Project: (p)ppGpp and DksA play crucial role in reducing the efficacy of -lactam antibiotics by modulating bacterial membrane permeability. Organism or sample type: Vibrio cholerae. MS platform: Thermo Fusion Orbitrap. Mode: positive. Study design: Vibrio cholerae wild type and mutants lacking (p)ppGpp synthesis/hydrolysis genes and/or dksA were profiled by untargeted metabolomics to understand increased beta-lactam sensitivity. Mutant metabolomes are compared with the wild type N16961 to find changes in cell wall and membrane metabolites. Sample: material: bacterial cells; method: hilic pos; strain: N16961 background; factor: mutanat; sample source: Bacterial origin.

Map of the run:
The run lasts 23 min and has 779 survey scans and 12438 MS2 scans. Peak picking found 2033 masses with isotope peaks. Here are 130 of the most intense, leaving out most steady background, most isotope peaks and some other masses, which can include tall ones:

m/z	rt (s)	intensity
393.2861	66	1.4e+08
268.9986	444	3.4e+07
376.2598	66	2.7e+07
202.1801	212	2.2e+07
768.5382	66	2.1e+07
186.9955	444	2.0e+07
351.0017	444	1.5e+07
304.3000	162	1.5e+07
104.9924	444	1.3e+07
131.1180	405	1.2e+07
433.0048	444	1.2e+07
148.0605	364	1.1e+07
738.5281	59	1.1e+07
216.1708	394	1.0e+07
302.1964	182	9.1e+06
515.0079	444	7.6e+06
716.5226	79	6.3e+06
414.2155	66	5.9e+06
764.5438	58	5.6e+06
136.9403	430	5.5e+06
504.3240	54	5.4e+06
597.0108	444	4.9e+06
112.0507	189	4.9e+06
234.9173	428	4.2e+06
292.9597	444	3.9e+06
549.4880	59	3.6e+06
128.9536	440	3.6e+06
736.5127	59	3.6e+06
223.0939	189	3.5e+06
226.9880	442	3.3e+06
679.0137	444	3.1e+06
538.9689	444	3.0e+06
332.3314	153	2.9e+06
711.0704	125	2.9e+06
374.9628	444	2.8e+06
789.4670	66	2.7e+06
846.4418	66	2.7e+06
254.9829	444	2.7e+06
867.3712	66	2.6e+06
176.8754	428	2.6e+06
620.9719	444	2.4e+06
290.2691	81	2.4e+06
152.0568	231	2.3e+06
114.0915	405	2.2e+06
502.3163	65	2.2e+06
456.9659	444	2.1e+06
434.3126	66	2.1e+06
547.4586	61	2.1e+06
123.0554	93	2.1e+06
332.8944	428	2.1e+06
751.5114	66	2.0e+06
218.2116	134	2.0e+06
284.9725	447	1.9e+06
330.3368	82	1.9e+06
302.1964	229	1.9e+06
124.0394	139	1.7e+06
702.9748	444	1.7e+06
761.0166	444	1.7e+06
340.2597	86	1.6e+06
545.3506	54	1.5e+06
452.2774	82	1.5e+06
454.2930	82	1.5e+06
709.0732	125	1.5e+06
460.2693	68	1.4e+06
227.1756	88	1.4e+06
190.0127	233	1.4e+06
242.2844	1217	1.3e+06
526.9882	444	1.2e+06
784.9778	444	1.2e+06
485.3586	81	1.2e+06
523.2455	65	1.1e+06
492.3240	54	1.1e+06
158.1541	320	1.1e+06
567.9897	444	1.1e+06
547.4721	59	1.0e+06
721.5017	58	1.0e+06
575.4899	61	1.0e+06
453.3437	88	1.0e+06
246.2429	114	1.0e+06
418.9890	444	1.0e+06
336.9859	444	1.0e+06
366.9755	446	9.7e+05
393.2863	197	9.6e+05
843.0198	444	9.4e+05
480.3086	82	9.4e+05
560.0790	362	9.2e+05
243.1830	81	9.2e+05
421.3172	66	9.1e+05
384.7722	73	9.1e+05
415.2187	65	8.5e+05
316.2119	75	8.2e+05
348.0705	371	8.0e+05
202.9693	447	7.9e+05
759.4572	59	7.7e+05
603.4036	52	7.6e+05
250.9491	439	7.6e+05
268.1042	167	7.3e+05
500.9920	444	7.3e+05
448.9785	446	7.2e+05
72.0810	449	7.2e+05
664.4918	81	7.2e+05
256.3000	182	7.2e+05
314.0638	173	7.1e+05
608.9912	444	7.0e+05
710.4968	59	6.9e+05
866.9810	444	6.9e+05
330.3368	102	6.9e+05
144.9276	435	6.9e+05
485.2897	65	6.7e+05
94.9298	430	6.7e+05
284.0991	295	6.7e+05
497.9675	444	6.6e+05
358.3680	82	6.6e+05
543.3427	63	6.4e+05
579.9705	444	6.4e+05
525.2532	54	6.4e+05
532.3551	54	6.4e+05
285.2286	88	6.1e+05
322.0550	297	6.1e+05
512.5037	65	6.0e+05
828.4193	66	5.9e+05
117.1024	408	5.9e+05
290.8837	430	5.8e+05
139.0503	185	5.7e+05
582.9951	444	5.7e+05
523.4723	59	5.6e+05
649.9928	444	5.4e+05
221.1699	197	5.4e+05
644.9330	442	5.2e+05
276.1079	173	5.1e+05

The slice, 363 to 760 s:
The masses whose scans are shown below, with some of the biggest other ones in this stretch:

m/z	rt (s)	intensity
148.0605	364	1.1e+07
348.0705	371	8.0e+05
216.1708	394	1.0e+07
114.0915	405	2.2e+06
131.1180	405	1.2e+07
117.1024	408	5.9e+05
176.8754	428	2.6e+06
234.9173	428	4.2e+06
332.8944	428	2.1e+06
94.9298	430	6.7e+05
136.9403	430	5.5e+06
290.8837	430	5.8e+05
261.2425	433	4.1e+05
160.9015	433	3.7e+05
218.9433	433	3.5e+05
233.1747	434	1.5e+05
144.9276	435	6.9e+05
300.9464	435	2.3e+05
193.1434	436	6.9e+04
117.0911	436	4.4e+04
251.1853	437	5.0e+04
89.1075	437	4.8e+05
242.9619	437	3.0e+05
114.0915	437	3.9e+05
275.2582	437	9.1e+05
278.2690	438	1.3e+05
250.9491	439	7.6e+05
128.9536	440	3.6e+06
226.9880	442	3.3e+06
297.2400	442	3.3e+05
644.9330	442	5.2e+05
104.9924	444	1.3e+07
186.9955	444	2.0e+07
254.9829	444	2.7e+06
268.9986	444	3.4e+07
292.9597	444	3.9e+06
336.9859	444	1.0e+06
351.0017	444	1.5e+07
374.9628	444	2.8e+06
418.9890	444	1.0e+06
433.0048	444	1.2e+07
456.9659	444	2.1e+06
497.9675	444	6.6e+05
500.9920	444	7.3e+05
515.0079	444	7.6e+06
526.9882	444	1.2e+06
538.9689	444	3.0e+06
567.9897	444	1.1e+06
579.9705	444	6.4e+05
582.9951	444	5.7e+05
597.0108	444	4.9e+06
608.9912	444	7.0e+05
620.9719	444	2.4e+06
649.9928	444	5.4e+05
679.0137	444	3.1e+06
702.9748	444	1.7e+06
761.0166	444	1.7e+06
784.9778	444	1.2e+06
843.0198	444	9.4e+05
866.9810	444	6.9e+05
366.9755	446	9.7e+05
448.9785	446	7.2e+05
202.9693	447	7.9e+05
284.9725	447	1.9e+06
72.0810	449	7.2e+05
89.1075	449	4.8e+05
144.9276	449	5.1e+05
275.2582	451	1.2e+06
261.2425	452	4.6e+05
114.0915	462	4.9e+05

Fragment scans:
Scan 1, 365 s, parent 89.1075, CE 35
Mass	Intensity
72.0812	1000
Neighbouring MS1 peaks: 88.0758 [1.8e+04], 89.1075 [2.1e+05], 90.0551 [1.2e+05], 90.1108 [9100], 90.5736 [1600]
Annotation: Likely Putrescine, NCCCCN or a close isomer (C4H12N2, [M+H]+). Likely class: Organonitrogen compounds.
Ranked candidates for C4H12N2 [M+H]+:
  Putrescine, NCCCCN: 0.48
  something else: 0.52
Annotated peaks:
  72.0812 = C4H10N+

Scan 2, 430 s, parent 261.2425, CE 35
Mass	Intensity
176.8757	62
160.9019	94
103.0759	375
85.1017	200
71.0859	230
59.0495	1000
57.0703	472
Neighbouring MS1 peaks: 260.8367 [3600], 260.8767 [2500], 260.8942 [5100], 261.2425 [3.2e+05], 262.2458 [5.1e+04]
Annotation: Ion C15H33O3+, likely [M+H]+ of C15H32O3; structure open. Likely class: Organooxygen compounds.
Ranked candidates for C15H32O3 [M+H]+:
  1-[2-(2-methoxyethoxy)ethoxy]decane, CCCCCCCCCCOCCOCCOC: 0.45
  something else: 0.55
Annotated peaks:
  57.0703 = C4H9+
  59.0495 = C3H7O+
  71.0859 = C5H11+
  85.1017 = C6H13+
  103.0759 = C5H11O2+

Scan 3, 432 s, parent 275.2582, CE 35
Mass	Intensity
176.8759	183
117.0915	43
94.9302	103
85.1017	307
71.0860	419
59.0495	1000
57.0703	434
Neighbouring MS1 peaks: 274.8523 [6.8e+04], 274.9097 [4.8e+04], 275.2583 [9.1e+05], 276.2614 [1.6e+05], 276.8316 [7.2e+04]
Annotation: Ion C16H35O3+, likely [M+H]+ of C16H34O3; structure open.
Ranked candidates for C16H34O3 [M+H]+:
  1-(1-decoxypropan-2-yloxy)propan-2-ol, CCCCCCCCCCOCC(C)OCC(C)O: 0.17
  2-(2-decoxypropoxy)propan-1-ol, CCCCCCCCCCOC(C)COC(C)CO: 0.04
  something else: 0.79
Annotated peaks:
  57.0703 = C4H9+
  59.0495 = C3H7O+
  71.0860 = C5H11+
  85.1017 = C6H13+
  117.0915 = C6H13O2+

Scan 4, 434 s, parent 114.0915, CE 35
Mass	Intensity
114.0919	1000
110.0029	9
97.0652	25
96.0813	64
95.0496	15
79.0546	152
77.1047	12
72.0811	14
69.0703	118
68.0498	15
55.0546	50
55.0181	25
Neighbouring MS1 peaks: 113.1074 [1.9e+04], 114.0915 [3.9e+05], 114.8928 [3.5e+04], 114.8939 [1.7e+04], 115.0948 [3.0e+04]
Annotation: Ion formula C6H12NO+; adduct and structure open.
Annotated peaks:
  55.0181 = C3H3O+
  55.0546 = C4H7+
  68.0498 = C4H6N+
  69.0703 = C5H9+
  72.0811 = C4H10N+
  79.0546 = C6H7+
  96.0813 = C6H10N+
  97.0652 = C6H9O+
  114.0919 = C6H12NO+ (precursor)

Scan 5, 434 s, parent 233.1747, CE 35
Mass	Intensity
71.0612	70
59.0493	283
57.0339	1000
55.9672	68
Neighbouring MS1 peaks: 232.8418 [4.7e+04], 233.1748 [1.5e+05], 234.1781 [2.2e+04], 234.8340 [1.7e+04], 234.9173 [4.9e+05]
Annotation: Ion formula C12H25O4+; adduct and structure open.
Annotated peaks:
  57.0339 = C3H5O+
  59.0493 = C3H7O+

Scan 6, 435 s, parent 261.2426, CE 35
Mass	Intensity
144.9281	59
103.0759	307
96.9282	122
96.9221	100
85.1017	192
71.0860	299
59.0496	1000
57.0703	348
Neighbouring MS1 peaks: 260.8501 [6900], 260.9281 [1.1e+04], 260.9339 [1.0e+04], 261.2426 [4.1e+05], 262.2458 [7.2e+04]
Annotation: Ion C15H33O3+, likely [M+H]+ of C15H32O3; structure open. Likely class: Organooxygen compounds.
Ranked candidates for C15H32O3 [M+H]+:
  1-[2-(2-methoxyethoxy)ethoxy]decane, CCCCCCCCCCOCCOCCOC: 0.45
  something else: 0.55
Annotated peaks:
  57.0703 = C4H9+
  59.0496 = C3H7O+
  71.0860 = C5H11+
  85.1017 = C6H13+
  103.0759 = C5H11O2+

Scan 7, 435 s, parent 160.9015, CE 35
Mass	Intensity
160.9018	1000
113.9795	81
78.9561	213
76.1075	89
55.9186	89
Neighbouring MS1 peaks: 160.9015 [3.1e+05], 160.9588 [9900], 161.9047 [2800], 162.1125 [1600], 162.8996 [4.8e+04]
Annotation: Likely inorganic or metal-containing ion.

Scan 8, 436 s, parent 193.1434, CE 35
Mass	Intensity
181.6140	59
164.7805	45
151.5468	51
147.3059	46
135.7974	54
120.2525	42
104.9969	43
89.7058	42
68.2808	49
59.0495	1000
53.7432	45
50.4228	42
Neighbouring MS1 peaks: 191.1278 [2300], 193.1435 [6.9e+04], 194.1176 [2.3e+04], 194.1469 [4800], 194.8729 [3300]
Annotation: Ion formula C9H21O4+; adduct and structure open. A better scan would help confirm this.
Annotated peaks:
  59.0495 = C3H7O+

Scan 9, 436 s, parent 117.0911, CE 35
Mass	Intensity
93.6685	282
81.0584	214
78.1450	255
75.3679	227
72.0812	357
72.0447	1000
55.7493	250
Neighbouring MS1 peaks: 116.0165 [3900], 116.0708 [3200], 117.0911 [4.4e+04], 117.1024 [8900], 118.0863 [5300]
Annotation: Ion C6H13O2+, likely [M+H]+ of C6H12O2; structure open. Much of the strong signal is not assigned to this ion.

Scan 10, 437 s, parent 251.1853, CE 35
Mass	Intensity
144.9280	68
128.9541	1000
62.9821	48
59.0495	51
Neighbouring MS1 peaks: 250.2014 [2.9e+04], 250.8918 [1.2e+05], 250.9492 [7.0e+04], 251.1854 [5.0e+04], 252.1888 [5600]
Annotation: Ion formula C12H27O5+; adduct and structure open. A better scan would help confirm this. Much of the strong signal is not assigned to this ion. The spectrum may be mixed.

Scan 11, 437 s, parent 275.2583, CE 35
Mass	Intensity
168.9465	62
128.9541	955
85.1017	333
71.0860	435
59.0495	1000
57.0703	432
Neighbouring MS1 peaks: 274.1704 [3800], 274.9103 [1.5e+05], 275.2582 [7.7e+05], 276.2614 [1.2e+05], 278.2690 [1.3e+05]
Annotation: Ion C16H35O3+, likely [M+H]+ of C16H34O3; structure open.
Ranked candidates for C16H34O3 [M+H]+:
  1-(1-decoxypropan-2-yloxy)propan-2-ol, CCCCCCCCCCOCC(C)OCC(C)O: 0.11
  CC(C)CCCC(C)CCOCC(C)OCC(C)O (in silico): 0.08
  something else: 0.81
Annotated peaks:
  57.0703 = C4H9+
  59.0495 = C3H7O+
  71.0860 = C5H11+
  85.1017 = C6H13+

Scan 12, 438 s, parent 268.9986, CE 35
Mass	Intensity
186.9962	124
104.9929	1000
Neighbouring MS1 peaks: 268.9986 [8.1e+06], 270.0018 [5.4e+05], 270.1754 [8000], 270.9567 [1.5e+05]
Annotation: Probably not a sample metabolite as such: salt cluster ion, C6H9O6Na4+.

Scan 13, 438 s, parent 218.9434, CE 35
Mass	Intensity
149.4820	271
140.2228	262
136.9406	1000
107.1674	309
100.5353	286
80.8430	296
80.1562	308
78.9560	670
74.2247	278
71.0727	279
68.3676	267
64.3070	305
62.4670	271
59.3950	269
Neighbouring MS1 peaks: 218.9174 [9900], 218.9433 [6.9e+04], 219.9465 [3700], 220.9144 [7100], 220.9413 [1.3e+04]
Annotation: Likely inorganic or metal-containing ion. A better scan would help confirm this.

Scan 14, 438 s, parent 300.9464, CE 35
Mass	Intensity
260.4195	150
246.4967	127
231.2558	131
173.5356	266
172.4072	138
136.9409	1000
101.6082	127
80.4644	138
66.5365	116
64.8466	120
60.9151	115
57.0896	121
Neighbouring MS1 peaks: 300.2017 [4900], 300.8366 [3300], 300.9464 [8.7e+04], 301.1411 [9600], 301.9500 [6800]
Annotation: Probably not a sample metabolite as such: salt cluster ion, C6H9O6Na2K2+. A better scan would help confirm this.

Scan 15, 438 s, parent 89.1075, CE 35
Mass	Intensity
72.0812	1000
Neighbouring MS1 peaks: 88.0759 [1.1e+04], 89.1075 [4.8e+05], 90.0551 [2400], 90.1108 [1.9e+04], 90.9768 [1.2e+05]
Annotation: [M+H]+ of C4H12N2, probably Putrescine, NCCCCN. Likely class: Organonitrogen compounds. A better scan would help confirm this.
Ranked candidates for C4H12N2 [M+H]+:
  Putrescine, NCCCCN: 0.89
  something else: 0.11
Annotated peaks:
  72.0812 = C4H10N+

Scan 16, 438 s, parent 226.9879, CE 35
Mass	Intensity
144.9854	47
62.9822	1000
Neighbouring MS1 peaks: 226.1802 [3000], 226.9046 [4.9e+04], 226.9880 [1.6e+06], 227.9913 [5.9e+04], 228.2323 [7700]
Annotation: Probably not a sample metabolite as such: salt cluster ion, C4H7O5Na4+.

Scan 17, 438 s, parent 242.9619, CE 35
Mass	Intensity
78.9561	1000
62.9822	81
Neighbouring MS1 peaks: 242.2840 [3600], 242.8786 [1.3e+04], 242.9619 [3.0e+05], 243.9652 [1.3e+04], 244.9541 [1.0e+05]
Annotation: Likely inorganic or metal-containing ion.

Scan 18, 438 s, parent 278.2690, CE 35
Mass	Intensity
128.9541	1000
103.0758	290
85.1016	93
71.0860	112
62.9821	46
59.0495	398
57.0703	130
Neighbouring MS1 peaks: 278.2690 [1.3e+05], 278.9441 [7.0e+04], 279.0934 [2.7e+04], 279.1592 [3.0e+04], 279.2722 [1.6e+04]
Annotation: Ion formula C15H36NO3+; adduct and structure open. A better scan would help confirm this. Much of the strong signal is not assigned to this ion.

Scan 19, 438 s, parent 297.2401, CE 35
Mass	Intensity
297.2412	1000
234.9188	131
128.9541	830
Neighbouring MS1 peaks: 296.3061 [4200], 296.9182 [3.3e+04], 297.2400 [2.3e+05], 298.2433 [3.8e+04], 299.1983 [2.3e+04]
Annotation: Ion formula C16H34NaO3+; adduct and structure open. Another ion of the same compound would help confirm this.

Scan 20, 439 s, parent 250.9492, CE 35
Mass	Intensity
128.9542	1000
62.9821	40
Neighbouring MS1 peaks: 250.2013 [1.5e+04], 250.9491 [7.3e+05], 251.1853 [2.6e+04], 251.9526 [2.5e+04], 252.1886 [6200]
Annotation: Likely inorganic or metal-containing ion.

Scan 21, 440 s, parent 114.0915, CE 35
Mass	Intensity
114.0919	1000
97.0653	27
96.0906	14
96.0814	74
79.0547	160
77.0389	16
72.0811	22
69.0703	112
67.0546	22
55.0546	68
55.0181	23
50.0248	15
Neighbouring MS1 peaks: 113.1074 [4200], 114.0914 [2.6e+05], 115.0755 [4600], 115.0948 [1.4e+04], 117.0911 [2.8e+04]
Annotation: Ion formula C6H12NO+; adduct and structure open.
Annotated peaks:
  55.0181 = C3H3O+
  55.0546 = C4H7+
  67.0546 = C5H7+
  69.0703 = C5H9+
  72.0811 = C4H10N+
  79.0547 = C6H7+
  96.0814 = C6H10N+
  97.0653 = C6H9O+
  114.0919 = C6H12NO+ (precursor)

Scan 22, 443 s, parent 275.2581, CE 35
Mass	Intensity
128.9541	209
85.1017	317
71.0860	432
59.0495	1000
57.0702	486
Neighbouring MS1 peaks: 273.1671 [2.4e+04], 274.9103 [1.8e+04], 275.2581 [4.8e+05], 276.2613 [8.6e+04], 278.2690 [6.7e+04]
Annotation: Ion C16H35O3+, likely [M+H]+ of C16H34O3; structure open.
Ranked candidates for C16H34O3 [M+H]+:
  1-(1-decoxypropan-2-yloxy)propan-2-ol, CCCCCCCCCCOCC(C)OCC(C)O: 0.11
  CC(C)CCCC(C)CCOCC(C)OCC(C)O (in silico): 0.08
  something else: 0.81
Annotated peaks:
  57.0702 = C4H9+
  59.0495 = C3H7O+
  71.0860 = C5H11+
  85.1017 = C6H13+

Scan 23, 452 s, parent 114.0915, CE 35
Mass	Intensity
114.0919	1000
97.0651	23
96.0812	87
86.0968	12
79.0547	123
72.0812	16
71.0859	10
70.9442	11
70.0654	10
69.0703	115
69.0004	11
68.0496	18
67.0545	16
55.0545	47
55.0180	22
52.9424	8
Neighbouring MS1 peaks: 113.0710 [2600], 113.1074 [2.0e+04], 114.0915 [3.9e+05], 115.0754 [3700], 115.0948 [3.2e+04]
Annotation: Ion formula C6H12NO+; adduct and structure open.
Annotated peaks:
  55.0180 = C3H3O+
  55.0545 = C4H7+
  67.0545 = C5H7+
  68.0496 = C4H6N+
  69.0703 = C5H9+
  70.0654 = C4H8N+
  71.0859 = C5H11+
  72.0812 = C4H10N+
  79.0547 = C6H7+
  86.0968 = C5H12N+
  96.0812 = C6H10N+
  97.0651 = C6H9O+
  114.0919 = C6H12NO+ (precursor)

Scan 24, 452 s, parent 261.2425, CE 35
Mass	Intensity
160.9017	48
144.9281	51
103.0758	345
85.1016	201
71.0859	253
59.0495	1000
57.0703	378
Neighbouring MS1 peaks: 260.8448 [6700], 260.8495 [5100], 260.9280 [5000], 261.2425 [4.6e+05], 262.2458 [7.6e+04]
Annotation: Ion C15H33O3+, likely [M+H]+ of C15H32O3; structure open. Likely class: Organooxygen compounds.
Ranked candidates for C15H32O3 [M+H]+:
  1-[2-(2-methoxyethoxy)ethoxy]decane, CCCCCCCCCCOCCOCCOC: 0.45
  something else: 0.55
Annotated peaks:
  57.0703 = C4H9+
  59.0495 = C3H7O+
  71.0859 = C5H11+
  85.1016 = C6H13+
  103.0758 = C5H11O2+

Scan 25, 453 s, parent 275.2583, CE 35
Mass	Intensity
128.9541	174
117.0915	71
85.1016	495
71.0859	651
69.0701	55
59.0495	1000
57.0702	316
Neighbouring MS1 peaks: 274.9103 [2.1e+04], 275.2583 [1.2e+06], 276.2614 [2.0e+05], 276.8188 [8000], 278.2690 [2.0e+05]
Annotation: Ion C16H35O3+, likely [M+H]+ of C16H34O3; structure open.
Ranked candidates for C16H34O3 [M+H]+:
  1-(1-decoxypropan-2-yloxy)propan-2-ol, CCCCCCCCCCOCC(C)OCC(C)O: 0.11
  CC(C)CCCC(C)CCOCC(C)OCC(C)O (in silico): 0.08
  something else: 0.81
Annotated peaks:
  57.0702 = C4H9+
  59.0495 = C3H7O+
  69.0701 = C5H9+
  71.0859 = C5H11+
  85.1016 = C6H13+
  117.0915 = C6H13O2+

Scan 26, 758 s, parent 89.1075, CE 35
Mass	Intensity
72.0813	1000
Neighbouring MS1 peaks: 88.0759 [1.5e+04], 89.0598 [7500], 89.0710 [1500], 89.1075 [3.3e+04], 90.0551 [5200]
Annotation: [M+H]+ of C4H12N2, probably Putrescine, NCCCCN. Likely class: Organonitrogen compounds. A better scan would help confirm this.
Ranked candidates for C4H12N2 [M+H]+:
  Putrescine, NCCCCN: 0.85
  something else: 0.15
Annotated peaks:
  72.0813 = C4H10N+

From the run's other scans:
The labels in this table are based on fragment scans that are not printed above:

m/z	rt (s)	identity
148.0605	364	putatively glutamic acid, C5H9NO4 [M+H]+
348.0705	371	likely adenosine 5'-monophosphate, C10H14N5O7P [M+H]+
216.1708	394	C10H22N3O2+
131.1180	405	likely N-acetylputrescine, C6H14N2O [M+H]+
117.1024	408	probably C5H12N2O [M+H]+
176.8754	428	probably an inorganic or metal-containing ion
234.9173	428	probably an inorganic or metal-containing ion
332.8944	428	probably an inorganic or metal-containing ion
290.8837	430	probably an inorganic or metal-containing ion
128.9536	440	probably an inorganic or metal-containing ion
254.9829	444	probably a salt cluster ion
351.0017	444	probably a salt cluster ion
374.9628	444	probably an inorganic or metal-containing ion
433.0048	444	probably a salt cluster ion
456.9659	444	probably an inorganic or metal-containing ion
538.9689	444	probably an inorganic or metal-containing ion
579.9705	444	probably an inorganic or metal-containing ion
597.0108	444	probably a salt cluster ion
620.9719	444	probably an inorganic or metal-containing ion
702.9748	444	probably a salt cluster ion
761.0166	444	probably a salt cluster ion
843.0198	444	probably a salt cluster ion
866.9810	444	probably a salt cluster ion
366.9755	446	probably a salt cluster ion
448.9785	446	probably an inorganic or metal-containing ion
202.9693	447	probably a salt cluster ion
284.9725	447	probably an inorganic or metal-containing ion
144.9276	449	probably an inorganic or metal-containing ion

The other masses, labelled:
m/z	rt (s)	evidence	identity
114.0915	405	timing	probably [M+H-NH3]+ of the molecule that gives 131.1180 (likely N-acetylputrescine)
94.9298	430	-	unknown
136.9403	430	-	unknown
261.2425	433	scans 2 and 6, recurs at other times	probably C15H32O3 [M+H]+ (perhaps background, or a peak's tail)
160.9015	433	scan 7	probably an inorganic or metal-containing ion
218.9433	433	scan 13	probably an inorganic or metal-containing ion
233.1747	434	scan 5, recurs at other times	C12H25O4+ (perhaps background, or a peak's tail)
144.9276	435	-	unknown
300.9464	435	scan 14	probably a salt cluster ion
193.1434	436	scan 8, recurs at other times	probably C9H21O4+ (perhaps background, or a peak's tail)
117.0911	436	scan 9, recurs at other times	probably C6H12O2 [M+H]+ (the spectrum may be mixed) (perhaps background, or a peak's tail)
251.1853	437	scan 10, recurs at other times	probably C12H27O5+ (the spectrum may be mixed) (perhaps background, or a peak's tail)
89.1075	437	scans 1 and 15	likely Putrescine or an isomer, C4H12N2 [M+H]+
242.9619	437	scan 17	probably an inorganic or metal-containing ion
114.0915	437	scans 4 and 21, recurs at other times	C6H12NO+ (perhaps background, or a peak's tail)
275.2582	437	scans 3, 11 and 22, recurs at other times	probably C16H34O3 [M+H]+ (perhaps background, or a peak's tail)
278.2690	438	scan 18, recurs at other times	probably C15H36NO3+ (the spectrum may be mixed) (perhaps background, or a peak's tail)
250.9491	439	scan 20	probably an inorganic or metal-containing ion
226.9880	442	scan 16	probably a salt cluster ion
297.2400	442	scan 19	probably C16H34NaO3+
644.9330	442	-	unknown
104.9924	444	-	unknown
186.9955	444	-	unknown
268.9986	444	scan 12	probably a salt cluster ion
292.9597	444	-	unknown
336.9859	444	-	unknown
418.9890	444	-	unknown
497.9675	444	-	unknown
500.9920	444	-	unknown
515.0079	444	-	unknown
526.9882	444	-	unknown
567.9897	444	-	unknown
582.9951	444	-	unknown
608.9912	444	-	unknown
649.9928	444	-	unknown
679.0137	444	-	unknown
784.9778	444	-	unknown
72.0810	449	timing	probably [M+H-NH3]+ of the molecule that gives 89.1075 (likely Putrescine)
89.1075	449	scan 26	likely Putrescine, C4H12N2 [M+H]+
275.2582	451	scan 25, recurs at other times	probably C16H34O3 [M+H]+ (perhaps background, or a peak's tail)
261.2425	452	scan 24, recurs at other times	probably C15H32O3 [M+H]+ (perhaps background, or a peak's tail)
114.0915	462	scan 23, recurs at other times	C6H12NO+ (perhaps background, or a peak's tail)

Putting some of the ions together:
- At 405 s, 2 masses probably come from one molecule, likely N-acetylputrescine (C6H14N2O): 131.1180 [M+H]+ and 114.0915 [M+H-NH3]+.
- At 449 s, 2 masses probably come from one molecule, likely Putrescine (C4H12N2): 89.1075 [M+H]+ and 72.0810 [M+H-NH3]+.